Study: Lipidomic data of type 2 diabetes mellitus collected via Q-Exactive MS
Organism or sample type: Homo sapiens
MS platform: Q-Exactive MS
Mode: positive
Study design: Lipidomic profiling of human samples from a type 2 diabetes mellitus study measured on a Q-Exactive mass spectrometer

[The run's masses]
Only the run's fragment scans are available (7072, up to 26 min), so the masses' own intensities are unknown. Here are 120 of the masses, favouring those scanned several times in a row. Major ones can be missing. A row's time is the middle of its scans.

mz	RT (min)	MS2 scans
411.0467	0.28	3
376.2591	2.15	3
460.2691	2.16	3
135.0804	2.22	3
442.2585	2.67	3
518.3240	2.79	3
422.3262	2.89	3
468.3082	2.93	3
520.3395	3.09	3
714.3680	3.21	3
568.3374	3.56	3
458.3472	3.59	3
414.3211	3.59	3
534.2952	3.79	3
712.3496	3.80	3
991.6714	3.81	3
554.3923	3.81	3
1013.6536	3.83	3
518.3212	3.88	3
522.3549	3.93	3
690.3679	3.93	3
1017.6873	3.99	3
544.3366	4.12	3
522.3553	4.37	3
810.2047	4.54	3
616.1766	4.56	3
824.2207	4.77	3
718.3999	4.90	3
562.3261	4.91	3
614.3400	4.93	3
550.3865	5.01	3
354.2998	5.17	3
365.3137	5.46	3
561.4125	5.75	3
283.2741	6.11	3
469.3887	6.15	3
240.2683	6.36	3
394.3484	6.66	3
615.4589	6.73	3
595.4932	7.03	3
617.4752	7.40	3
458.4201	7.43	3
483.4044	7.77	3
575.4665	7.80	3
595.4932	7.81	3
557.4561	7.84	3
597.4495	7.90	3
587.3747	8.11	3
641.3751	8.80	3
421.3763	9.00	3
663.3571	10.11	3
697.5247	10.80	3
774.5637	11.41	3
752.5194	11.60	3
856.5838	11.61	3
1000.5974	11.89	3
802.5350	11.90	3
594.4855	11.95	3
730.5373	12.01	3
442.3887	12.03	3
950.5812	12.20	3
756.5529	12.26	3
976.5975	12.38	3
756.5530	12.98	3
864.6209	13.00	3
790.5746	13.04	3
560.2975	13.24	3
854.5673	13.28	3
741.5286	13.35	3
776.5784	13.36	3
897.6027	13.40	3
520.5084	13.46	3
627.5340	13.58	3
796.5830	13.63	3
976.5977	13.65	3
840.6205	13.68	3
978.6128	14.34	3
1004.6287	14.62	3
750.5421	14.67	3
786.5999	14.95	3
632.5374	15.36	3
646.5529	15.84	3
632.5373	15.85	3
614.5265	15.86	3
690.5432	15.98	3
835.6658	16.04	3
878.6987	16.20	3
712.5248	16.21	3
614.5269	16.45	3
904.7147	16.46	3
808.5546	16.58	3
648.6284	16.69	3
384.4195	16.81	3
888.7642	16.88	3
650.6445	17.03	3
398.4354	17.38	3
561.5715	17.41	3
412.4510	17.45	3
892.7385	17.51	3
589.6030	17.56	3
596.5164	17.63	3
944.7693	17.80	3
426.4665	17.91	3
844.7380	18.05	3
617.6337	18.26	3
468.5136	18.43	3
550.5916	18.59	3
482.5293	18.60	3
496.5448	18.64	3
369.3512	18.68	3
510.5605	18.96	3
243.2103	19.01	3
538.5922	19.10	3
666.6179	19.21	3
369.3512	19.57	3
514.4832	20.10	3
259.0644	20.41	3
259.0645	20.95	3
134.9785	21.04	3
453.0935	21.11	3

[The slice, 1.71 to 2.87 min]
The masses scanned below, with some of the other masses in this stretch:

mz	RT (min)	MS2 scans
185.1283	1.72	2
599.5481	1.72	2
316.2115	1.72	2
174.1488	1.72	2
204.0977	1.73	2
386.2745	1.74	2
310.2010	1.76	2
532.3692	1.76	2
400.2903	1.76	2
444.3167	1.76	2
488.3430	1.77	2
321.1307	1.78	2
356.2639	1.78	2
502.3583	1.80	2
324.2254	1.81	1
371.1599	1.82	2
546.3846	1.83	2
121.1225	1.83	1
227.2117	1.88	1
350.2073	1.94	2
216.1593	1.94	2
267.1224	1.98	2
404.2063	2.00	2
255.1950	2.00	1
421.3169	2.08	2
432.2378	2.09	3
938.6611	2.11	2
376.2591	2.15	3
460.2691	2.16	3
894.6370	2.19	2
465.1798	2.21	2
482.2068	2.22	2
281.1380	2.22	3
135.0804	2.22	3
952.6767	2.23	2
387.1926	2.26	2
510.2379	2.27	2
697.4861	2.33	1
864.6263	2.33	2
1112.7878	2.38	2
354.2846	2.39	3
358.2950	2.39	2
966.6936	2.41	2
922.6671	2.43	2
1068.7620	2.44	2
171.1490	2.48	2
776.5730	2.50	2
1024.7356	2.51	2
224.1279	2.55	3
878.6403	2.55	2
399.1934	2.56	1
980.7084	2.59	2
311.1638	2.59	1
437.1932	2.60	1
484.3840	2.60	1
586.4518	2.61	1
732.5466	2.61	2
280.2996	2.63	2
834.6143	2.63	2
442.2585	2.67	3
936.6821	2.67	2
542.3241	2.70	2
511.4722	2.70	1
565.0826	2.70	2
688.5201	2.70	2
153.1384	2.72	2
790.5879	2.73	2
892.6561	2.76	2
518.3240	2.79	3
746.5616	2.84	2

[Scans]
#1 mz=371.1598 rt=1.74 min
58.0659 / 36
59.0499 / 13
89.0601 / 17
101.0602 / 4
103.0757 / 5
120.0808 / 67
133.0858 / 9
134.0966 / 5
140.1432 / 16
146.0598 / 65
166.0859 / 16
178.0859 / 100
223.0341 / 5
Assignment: [M+H]+ of C20H22N2O5; probably COC(=O)NC(Cc1ccccc1)C(=O)NC(Cc1ccccc1)C(=O)O or a near isomer. Class: Carboxylic acids and derivatives.
Fragment ions:
  m/z 58.0659 C3H8N+
  m/z 59.0499 C3H7O+
  m/z 101.0602 C5H9O2+
  m/z 103.0757 C5H11O2+
  m/z 120.0808 C8H10N+
  m/z 134.0966 C9H12N+
  m/z 146.0598 C9H8NO+
  m/z 166.0859 C9H12NO2+
  m/z 178.0859 C10H12NO2+

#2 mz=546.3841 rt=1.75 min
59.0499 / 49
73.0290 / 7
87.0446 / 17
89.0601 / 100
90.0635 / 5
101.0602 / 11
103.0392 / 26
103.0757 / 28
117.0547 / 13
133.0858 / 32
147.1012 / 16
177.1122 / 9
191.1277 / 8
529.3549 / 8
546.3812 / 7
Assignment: Best ion formula, uncertain: C25H56NO11+. Class: Organooxygen compounds.
Fragment ions:
  m/z 59.0499 C3H7O+
  m/z 73.0290 C3H5O2+
  m/z 87.0446 C4H7O2+
  m/z 89.0601 C4H9O2+
  m/z 101.0602 C5H9O2+
  m/z 103.0392 C4H7O3+
  m/z 103.0757 C5H11O2+
  m/z 117.0547 C5H9O3+
  m/z 133.0858 C6H13O3+
  m/z 147.1012 C7H15O3+
  m/z 177.1122 C8H17O4+
  m/z 191.1277 C9H19O4+
  m/z 546.3812 C25H56NO11+ precursor
Candidates for C25H52O11 [M+NH4]+, with the chance of each:
  CCCCOCCOCCOCCOCCOCCOCCOCCOCCOCCOCCOC (0.24)
  none of these (0.76)

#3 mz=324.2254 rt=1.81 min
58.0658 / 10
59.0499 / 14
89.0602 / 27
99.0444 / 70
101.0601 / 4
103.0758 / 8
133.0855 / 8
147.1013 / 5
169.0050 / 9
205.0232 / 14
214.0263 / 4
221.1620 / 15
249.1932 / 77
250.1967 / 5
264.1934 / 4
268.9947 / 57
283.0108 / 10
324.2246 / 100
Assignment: Mass differences fit C2H5NO2 to 249.1932. Low-mass fragments fit 103.0758 C5H11O2+, 99.0444 C5H7O2+, 89.0602 C4H9O2+. Commonly read as 89.0602 (polyethylene glycol unit), though other structures fit. No confident formula. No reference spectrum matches.

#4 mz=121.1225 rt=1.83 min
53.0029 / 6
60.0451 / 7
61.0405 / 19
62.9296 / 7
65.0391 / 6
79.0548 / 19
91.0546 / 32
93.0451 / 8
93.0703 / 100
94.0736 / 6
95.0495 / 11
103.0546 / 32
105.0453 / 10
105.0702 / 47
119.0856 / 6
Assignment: No confident formula. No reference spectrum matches.

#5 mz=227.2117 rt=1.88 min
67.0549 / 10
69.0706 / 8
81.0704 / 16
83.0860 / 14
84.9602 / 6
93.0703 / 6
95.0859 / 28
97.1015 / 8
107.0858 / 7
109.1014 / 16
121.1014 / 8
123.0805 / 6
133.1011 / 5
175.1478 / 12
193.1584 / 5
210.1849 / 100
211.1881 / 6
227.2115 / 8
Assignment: Ion formula C13H27N2O+; adduct and structure open.
Fragment ions:
  m/z 67.0549 C5H7+
  m/z 69.0706 C5H9+
  m/z 81.0704 C6H9+
  m/z 83.0860 C6H11+
  m/z 93.0703 C7H9+
  m/z 95.0859 C7H11+
  m/z 97.1015 C7H13+
  m/z 107.0858 C8H11+
  m/z 109.1014 C8H13+
  m/z 121.1014 C9H13+
  m/z 123.0805 C8H11O+
  m/z 210.1849 C13H24NO+
  m/z 227.2115 C13H27N2O+ precursor

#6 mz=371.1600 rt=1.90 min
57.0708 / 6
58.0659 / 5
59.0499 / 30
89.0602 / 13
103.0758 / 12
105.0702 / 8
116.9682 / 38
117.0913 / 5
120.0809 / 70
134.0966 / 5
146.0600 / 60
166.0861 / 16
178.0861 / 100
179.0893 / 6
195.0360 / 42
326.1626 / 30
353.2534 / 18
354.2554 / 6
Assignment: [M+H]+ of C20H22N2O5; probably COC(=O)NC(Cc1ccccc1)C(=O)NC(Cc1ccccc1)C(=O)O or a near isomer. Class: Carboxylic acids and derivatives.
Fragment ions:
  m/z 57.0708 C4H9+
  m/z 58.0659 C3H8N+
  m/z 59.0499 C3H7O+
  m/z 103.0758 C5H11O2+
  m/z 105.0702 C8H9+
  m/z 117.0913 C6H13O2+
  m/z 120.0809 C8H10N+
  m/z 134.0966 C9H12N+
  m/z 146.0600 C9H8NO+
  m/z 166.0861 C9H12NO2+
  m/z 178.0861 C10H12NO2+
  m/z 326.1626 C19H22N2O3+•

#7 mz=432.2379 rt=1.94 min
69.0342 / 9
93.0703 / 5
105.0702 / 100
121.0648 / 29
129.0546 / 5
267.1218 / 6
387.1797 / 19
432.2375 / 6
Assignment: Best ion formula, uncertain: C24H34NO6+.
Fragment ions:
  m/z 69.0342 C4H5O+
  m/z 93.0703 C7H9+
  m/z 105.0702 C8H9+
  m/z 121.0648 C8H9O+
  m/z 129.0546 C6H9O3+
  m/z 432.2375 C24H34NO6+ precursor

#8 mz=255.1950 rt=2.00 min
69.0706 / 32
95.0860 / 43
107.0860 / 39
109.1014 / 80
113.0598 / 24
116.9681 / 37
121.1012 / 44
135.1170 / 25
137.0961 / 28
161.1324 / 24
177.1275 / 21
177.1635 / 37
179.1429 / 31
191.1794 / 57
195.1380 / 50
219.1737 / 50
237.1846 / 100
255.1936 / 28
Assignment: Ion formula C15H27O3+; adduct and structure open.
Fragment ions:
  m/z 69.0706 C5H9+
  m/z 95.0860 C7H11+
  m/z 107.0860 C8H11+
  m/z 109.1014 C8H13+
  m/z 113.0598 C6H9O2+
  m/z 121.1012 C9H13+
  m/z 135.1170 C10H15+
  m/z 137.0961 C9H13O+
  m/z 161.1324 C12H17+
  m/z 177.1275 C12H17O+
  m/z 177.1635 C13H21+
  m/z 179.1429 C12H19O+
  m/z 191.1794 C14H23+
  m/z 195.1380 C12H19O2+
  m/z 237.1846 C15H25O2+
  m/z 255.1936 C15H27O3+ precursor

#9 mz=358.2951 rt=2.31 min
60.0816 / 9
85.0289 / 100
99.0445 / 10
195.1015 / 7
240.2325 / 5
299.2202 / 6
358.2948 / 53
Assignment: Ion formula C20H40NO4+; adduct and structure open. Class: Fatty Acyls.
Fragment ions:
  m/z 60.0816 C3H10N+
  m/z 85.0289 C4H5O2+
  m/z 99.0445 C5H7O2+
  m/z 195.1015 C11H15O3+
  m/z 240.2325 C15H30NO+
  m/z 358.2948 C20H40NO4+ precursor

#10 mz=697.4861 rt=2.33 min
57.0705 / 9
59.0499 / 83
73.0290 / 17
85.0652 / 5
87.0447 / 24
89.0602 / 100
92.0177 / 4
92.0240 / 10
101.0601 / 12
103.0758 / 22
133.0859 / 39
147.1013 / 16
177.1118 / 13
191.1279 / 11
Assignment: Low-mass fragments fit 133.0859 C6H13O3+, 103.0758 C5H11O2+, 101.0601 C5H9O2+, 89.0602 C4H9O2+, 87.0447 C4H7O2+, 73.0290 C3H5O2+, 57.0705 C4H9+. Commonly read as 133.0859 (polyethylene glycol unit), 89.0602 (polyethylene glycol unit), though other structures fit. No confident formula. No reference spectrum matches.

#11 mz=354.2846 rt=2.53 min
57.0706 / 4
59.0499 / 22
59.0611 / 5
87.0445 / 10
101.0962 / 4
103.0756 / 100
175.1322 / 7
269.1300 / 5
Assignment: C17H40NO6+; most likely C17H36O6 as [M+NH4]+. No structure assigned. Class: Organooxygen compounds.
Fragment ions:
  m/z 57.0706 C4H9+
  m/z 59.0499 C3H7O+
  m/z 87.0445 C4H7O2+
  m/z 101.0962 C6H13O+
  m/z 103.0756 C5H11O2+
Candidates for C17H36O6 [M+NH4]+, with the chance of each:
  CCCCOCCOCCOCOCCOCCOCCCC (0.42)
  none of these (0.58)

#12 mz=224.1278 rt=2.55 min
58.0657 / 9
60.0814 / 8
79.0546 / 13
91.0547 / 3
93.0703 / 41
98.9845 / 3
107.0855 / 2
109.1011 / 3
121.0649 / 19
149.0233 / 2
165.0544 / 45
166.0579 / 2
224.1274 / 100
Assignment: Ion formula C12H18NO3+; adduct and structure open.
Fragment ions:
  m/z 58.0657 C3H8N+
  m/z 60.0814 C3H10N+
  m/z 79.0546 C6H7+
  m/z 91.0547 C7H7+
  m/z 93.0703 C7H9+
  m/z 107.0855 C8H11+
  m/z 109.1011 C8H13+
  m/z 121.0649 C8H9O+
  m/z 165.0544 C9H9O3+
  m/z 224.1274 C12H18NO3+ precursor
Candidates for C12H18NO3 [M]+, with the chance of each:
  tyrosine betaine, C[N+](C)(C)C(Cc1ccc(O)cc1)C(=O)O (0.10)
  C[N+](C)(C)CC(OC(=O)O)c1ccccc1 (in silico) (0.05)
  none of these (0.85)

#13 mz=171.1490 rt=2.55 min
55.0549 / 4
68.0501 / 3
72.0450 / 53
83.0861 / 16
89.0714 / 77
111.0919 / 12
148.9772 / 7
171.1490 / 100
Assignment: C9H19N2O+; most likely C9H18N2O as [M+H]+. No structure assigned.
Fragment ions:
  m/z 55.0549 C4H7+
  m/z 68.0501 C4H6N+
  m/z 72.0450 C3H6NO+
  m/z 83.0861 C6H11+
  m/z 89.0714 C3H9N2O+
  m/z 111.0919 C6H11N2+
  m/z 171.1490 C9H19N2O+ precursor
Candidates for C9H18N2O [M+H]+, with the chance of each:
  3-Cyclohexyl-1,1-dimethylurea, CN(C)C(=O)NC1CCCCC1 (0.28)
  none of these (0.72)

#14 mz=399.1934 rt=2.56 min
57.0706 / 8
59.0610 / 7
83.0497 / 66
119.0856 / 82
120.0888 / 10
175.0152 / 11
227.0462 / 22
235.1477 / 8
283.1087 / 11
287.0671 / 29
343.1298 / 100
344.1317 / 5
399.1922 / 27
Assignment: Low-mass fragments fit 119.0856 C9H11+, 83.0497 C5H7O+, 59.0610 C2H7N2+. No confident formula. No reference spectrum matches.

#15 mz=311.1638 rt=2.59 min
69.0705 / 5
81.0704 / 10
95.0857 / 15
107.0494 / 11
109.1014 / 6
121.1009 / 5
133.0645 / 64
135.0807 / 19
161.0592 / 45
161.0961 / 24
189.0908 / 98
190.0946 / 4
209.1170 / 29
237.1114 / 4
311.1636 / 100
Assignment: C20H23O3+; most likely C20H22O3 as [M+H]+. No structure assigned.
Fragment ions:
  m/z 69.0705 C5H9+
  m/z 81.0704 C6H9+
  m/z 95.0857 C7H11+
  m/z 107.0494 C7H7O+
  m/z 109.1014 C8H13+
  m/z 121.1009 C9H13+
  m/z 133.0645 C9H9O+
  m/z 135.0807 C9H11O+
  m/z 161.0592 C10H9O2+
  m/z 161.0961 C11H13O+
  m/z 189.0908 C12H13O2+
  m/z 209.1170 C12H17O3+
  m/z 311.1636 C20H23O3+ precursor

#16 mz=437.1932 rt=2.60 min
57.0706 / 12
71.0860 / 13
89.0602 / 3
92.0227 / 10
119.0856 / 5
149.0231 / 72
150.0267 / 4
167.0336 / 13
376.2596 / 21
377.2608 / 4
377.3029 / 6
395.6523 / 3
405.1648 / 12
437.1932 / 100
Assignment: Best ion formula, uncertain: C24H30NaO6+.
Fragment ions:
  m/z 57.0706 C4H9+
  m/z 71.0860 C5H11+
  m/z 119.0856 C9H11+
  m/z 149.0231 C8H5O3+
  m/z 167.0336 C8H7O4+
  m/z 437.1932 C24H30NaO6+ precursor

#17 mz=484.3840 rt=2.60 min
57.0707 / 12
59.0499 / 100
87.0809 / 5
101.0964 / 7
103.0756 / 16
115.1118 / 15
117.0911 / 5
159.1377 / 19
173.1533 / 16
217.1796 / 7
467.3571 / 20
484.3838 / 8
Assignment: Best ion formula, uncertain: C24H54NO8+.
Fragment ions:
  m/z 57.0707 C4H9+
  m/z 59.0499 C3H7O+
  m/z 87.0809 C5H11O+
  m/z 101.0964 C6H13O+
  m/z 103.0756 C5H11O2+
  m/z 115.1118 C7H15O+
  m/z 117.0911 C6H13O2+
  m/z 159.1377 C9H19O2+
  m/z 173.1533 C10H21O2+
  m/z 217.1796 C12H25O3+
  m/z 484.3838 C24H54NO8+ precursor

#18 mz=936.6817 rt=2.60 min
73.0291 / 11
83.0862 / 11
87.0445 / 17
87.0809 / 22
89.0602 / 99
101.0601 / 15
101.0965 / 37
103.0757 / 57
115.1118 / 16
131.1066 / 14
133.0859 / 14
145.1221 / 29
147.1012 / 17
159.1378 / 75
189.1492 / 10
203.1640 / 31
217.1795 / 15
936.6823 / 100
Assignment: Low-mass fragments fit 133.0859 C6H13O3+, 131.1066 C7H15O2+, 115.1118 C7H15O+, 103.0757 C5H11O2+, 101.0965 C6H13O+, 101.0601 C5H9O2+, 89.0602 C4H9O2+, 87.0809 C5H11O+, 87.0445 C4H7O2+, 83.0862 C6H11+, 73.0291 C3H5O2+. Commonly read as 89.0602 (polyethylene glycol unit), though other structures fit. No confident formula. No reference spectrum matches.

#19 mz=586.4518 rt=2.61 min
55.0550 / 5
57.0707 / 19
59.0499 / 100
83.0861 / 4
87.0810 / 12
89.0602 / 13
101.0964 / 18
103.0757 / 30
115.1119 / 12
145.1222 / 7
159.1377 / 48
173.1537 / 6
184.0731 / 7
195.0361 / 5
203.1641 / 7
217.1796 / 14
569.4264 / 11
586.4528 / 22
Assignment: C29H64NO10+; most likely C29H60O10 as [M+NH4]+. No structure assigned. Class: Organooxygen compounds.
Fragment ions:
  m/z 55.0550 C4H7+
  m/z 57.0707 C4H9+
  m/z 59.0499 C3H7O+
  m/z 83.0861 C6H11+
  m/z 87.0810 C5H11O+
  m/z 89.0602 C4H9O2+
  m/z 101.0964 C6H13O+
  m/z 103.0757 C5H11O2+
  m/z 115.1119 C7H15O+
  m/z 145.1222 C8H17O2+
  m/z 159.1377 C9H19O2+
  m/z 173.1537 C10H21O2+
  m/z 203.1641 C11H23O3+
  m/z 217.1796 C12H25O3+
  m/z 569.4264 C29H61O10+
  m/z 586.4528 C29H64NO10+ precursor

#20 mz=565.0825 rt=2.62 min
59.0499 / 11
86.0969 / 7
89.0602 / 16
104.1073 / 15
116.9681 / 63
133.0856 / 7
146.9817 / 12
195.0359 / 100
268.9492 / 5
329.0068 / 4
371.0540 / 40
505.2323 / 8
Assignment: Low-mass fragments fit 104.1073 C5H14NO+, 89.0602 C4H9O2+, 86.0969 C5H12N+. Commonly read as 104.1073 (choline), 89.0602 (polyethylene glycol unit), though other structures fit. No confident formula. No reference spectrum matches.

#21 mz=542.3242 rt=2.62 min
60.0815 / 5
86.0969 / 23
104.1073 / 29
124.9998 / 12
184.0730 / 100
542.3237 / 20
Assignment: Lipid: LPC 20:5 (C28H48NO7P, [M+H]+). Double-bond position and branching are not determined.
Fragment ions:
  m/z 60.0815 C3H10N+
  m/z 86.0969 C5H12N+
  m/z 104.1073 C5H14NO+
  m/z 124.9998 C2H6O4P+
  m/z 184.0730 C5H15NO4P+
  m/z 542.3237 C28H49NO7P+ precursor

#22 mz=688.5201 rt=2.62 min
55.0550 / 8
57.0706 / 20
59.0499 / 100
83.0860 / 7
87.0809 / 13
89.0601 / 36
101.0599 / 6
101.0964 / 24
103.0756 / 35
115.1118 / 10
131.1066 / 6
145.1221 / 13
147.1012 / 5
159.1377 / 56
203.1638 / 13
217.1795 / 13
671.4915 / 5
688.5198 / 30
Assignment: C34H74NO12+; most likely C34H70O12 as [M+NH4]+. No structure assigned. Class: Organooxygen compounds.
Fragment ions:
  m/z 55.0550 C4H7+
  m/z 57.0706 C4H9+
  m/z 59.0499 C3H7O+
  m/z 83.0860 C6H11+
  m/z 87.0809 C5H11O+
  m/z 89.0601 C4H9O2+
  m/z 101.0599 C5H9O2+
  m/z 101.0964 C6H13O+
  m/z 103.0756 C5H11O2+
  m/z 115.1118 C7H15O+
  m/z 131.1066 C7H15O2+
  m/z 145.1221 C8H17O2+
  m/z 147.1012 C7H15O3+
  m/z 159.1377 C9H19O2+
  m/z 203.1638 C11H23O3+
  m/z 217.1795 C12H25O3+
  m/z 688.5198 C34H74NO12+ precursor

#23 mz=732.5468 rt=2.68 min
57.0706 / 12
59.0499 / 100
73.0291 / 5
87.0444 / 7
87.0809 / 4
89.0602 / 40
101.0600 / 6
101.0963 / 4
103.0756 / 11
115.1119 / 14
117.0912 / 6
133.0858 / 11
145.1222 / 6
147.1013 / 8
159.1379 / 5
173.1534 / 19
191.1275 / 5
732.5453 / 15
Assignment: C36H78NO13+; most likely C36H74O13 as [M+NH4]+. No structure assigned. Class: Organooxygen compounds.
Fragment ions:
  m/z 57.0706 C4H9+
  m/z 59.0499 C3H7O+
  m/z 73.0291 C3H5O2+
  m/z 87.0444 C4H7O2+
  m/z 87.0809 C5H11O+
  m/z 89.0602 C4H9O2+
  m/z 101.0600 C5H9O2+
  m/z 101.0963 C6H13O+
  m/z 103.0756 C5H11O2+
  m/z 115.1119 C7H15O+
  m/z 117.0912 C6H13O2+
  m/z 133.0858 C6H13O3+
  m/z 145.1222 C8H17O2+
  m/z 147.1013 C7H15O3+
  m/z 159.1379 C9H19O2+
  m/z 173.1534 C10H21O2+
  m/z 191.1275 C9H19O4+
  m/z 732.5453 C36H78NO13+ precursor

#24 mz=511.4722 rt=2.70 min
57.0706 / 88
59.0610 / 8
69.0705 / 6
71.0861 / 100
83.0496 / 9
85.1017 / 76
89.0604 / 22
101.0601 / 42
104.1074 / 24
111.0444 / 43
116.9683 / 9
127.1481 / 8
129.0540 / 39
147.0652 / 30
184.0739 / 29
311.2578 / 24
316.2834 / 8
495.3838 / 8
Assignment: Ion formula C32H63O4+; adduct and structure open. Class: Fatty Acyls.
Fragment ions:
  m/z 57.0706 C4H9+
  m/z 69.0705 C5H9+
  m/z 71.0861 C5H11+
  m/z 83.0496 C5H7O+
  m/z 85.1017 C6H13+
  m/z 101.0601 C5H9O2+
  m/z 111.0444 C6H7O2+
  m/z 127.1481 C9H19+
  m/z 129.0540 C6H9O3+
  m/z 147.0652 C6H11O4+
  m/z 311.2578 C19H35O3+

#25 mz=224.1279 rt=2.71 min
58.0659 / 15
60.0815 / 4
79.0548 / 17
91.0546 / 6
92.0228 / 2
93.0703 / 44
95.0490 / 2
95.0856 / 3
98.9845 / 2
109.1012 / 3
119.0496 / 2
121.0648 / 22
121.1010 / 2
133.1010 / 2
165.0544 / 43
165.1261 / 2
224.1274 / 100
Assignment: Ion formula C12H18NO3+; adduct and structure open.
Fragment ions:
  m/z 58.0659 C3H8N+
  m/z 60.0815 C3H10N+
  m/z 79.0548 C6H7+
  m/z 91.0546 C7H7+
  m/z 93.0703 C7H9+
  m/z 95.0490 C6H7O+
  m/z 95.0856 C7H11+
  m/z 109.1012 C8H13+
  m/z 119.0496 C8H7O+
  m/z 121.0648 C8H9O+
  m/z 121.1010 C9H13+
  m/z 133.1010 C10H13+
  m/z 165.0544 C9H9O3+
  m/z 224.1274 C12H18NO3+ precursor
Candidates for C12H18NO3 [M]+, with the chance of each:
  tyrosine betaine, C[N+](C)(C)C(Cc1ccc(O)cc1)C(=O)O (0.10)
  C[N+](C)(C)CC(OC(=O)O)c1ccccc1 (in silico) (0.05)
  none of these (0.85)

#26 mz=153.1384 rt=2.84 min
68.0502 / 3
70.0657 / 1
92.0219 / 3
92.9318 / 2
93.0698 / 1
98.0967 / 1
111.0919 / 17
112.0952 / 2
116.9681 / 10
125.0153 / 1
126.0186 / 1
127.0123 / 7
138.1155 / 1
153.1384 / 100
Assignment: Ion formula C9H17N2+; adduct and structure open.
Fragment ions:
  m/z 68.0502 C4H6N+
  m/z 70.0657 C4H8N+
  m/z 93.0698 C7H9+
  m/z 98.0967 C6H12N+
  m/z 111.0919 C6H11N2+
  m/z 153.1384 C9H17N2+ precursor

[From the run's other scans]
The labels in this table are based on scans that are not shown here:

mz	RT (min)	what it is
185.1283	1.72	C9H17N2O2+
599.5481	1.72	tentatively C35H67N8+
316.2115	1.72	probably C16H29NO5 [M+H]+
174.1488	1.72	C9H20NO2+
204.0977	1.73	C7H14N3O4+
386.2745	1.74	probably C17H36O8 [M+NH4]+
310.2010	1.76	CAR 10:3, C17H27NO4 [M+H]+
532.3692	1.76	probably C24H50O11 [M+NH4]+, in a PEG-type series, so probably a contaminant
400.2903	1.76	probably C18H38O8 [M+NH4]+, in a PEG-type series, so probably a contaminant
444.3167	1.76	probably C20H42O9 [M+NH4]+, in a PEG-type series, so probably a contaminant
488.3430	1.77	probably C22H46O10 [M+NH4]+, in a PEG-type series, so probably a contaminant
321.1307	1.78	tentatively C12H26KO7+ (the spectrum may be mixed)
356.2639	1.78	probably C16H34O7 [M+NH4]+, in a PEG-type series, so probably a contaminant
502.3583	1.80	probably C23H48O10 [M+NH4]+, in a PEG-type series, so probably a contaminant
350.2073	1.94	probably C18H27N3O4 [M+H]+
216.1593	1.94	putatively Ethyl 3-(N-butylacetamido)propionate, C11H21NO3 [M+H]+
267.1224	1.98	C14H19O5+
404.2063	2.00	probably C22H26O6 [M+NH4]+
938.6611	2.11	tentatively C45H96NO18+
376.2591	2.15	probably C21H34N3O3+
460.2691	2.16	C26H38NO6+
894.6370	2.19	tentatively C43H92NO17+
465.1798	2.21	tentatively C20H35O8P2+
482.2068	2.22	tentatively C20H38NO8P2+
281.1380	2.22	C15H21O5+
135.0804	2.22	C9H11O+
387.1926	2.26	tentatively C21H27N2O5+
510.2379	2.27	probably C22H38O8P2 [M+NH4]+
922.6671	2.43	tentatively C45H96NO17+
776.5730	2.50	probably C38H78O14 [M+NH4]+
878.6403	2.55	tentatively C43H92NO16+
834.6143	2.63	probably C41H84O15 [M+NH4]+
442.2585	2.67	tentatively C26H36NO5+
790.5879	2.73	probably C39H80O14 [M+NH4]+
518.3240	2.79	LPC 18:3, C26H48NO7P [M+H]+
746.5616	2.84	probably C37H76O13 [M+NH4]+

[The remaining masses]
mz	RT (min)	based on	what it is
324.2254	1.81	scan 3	not assigned
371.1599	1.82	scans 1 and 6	likely COC(=O)NC(Cc1ccccc1)C(=O)NC(Cc1ccccc1)C(=O)O or an isomer, C20H22N2O5 [M+H]+
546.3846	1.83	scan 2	tentatively C25H56NO11+, in a PEG-type series, so probably a contaminant
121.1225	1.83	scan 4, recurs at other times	not assigned (perhaps background, or a peak's tail)
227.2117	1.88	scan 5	C13H27N2O+
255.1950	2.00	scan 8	C15H27O3+
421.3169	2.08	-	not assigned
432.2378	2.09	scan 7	tentatively C24H34NO6+
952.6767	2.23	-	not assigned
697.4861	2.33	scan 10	not assigned
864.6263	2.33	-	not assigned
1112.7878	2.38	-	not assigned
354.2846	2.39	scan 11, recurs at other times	probably C17H36O6 [M+NH4]+ (perhaps background, or a peak's tail)
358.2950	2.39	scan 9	C20H40NO4+
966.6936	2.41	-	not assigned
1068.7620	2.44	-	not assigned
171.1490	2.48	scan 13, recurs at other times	probably C9H18N2O [M+H]+ (perhaps background, or a peak's tail)
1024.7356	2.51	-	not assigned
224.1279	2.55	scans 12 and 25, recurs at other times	C12H18NO3+ (perhaps background, or a peak's tail)
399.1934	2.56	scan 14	not assigned
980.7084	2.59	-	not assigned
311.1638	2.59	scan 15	probably C20H22O3 [M+H]+
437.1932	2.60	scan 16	tentatively C24H30NaO6+
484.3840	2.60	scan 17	tentatively C24H54NO8+
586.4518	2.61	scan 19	probably C29H60O10 [M+NH4]+
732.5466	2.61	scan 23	probably C36H74O13 [M+NH4]+
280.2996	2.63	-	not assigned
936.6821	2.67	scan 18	not assigned
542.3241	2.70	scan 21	LPC 20:5, C28H48NO7P [M+H]+
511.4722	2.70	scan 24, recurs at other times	C32H63O4+ (perhaps background, or a peak's tail)
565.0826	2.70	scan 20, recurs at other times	not assigned (perhaps background, or a peak's tail)
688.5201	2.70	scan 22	probably C34H70O12 [M+NH4]+
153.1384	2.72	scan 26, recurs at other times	C9H17N2+ (perhaps background, or a peak's tail)
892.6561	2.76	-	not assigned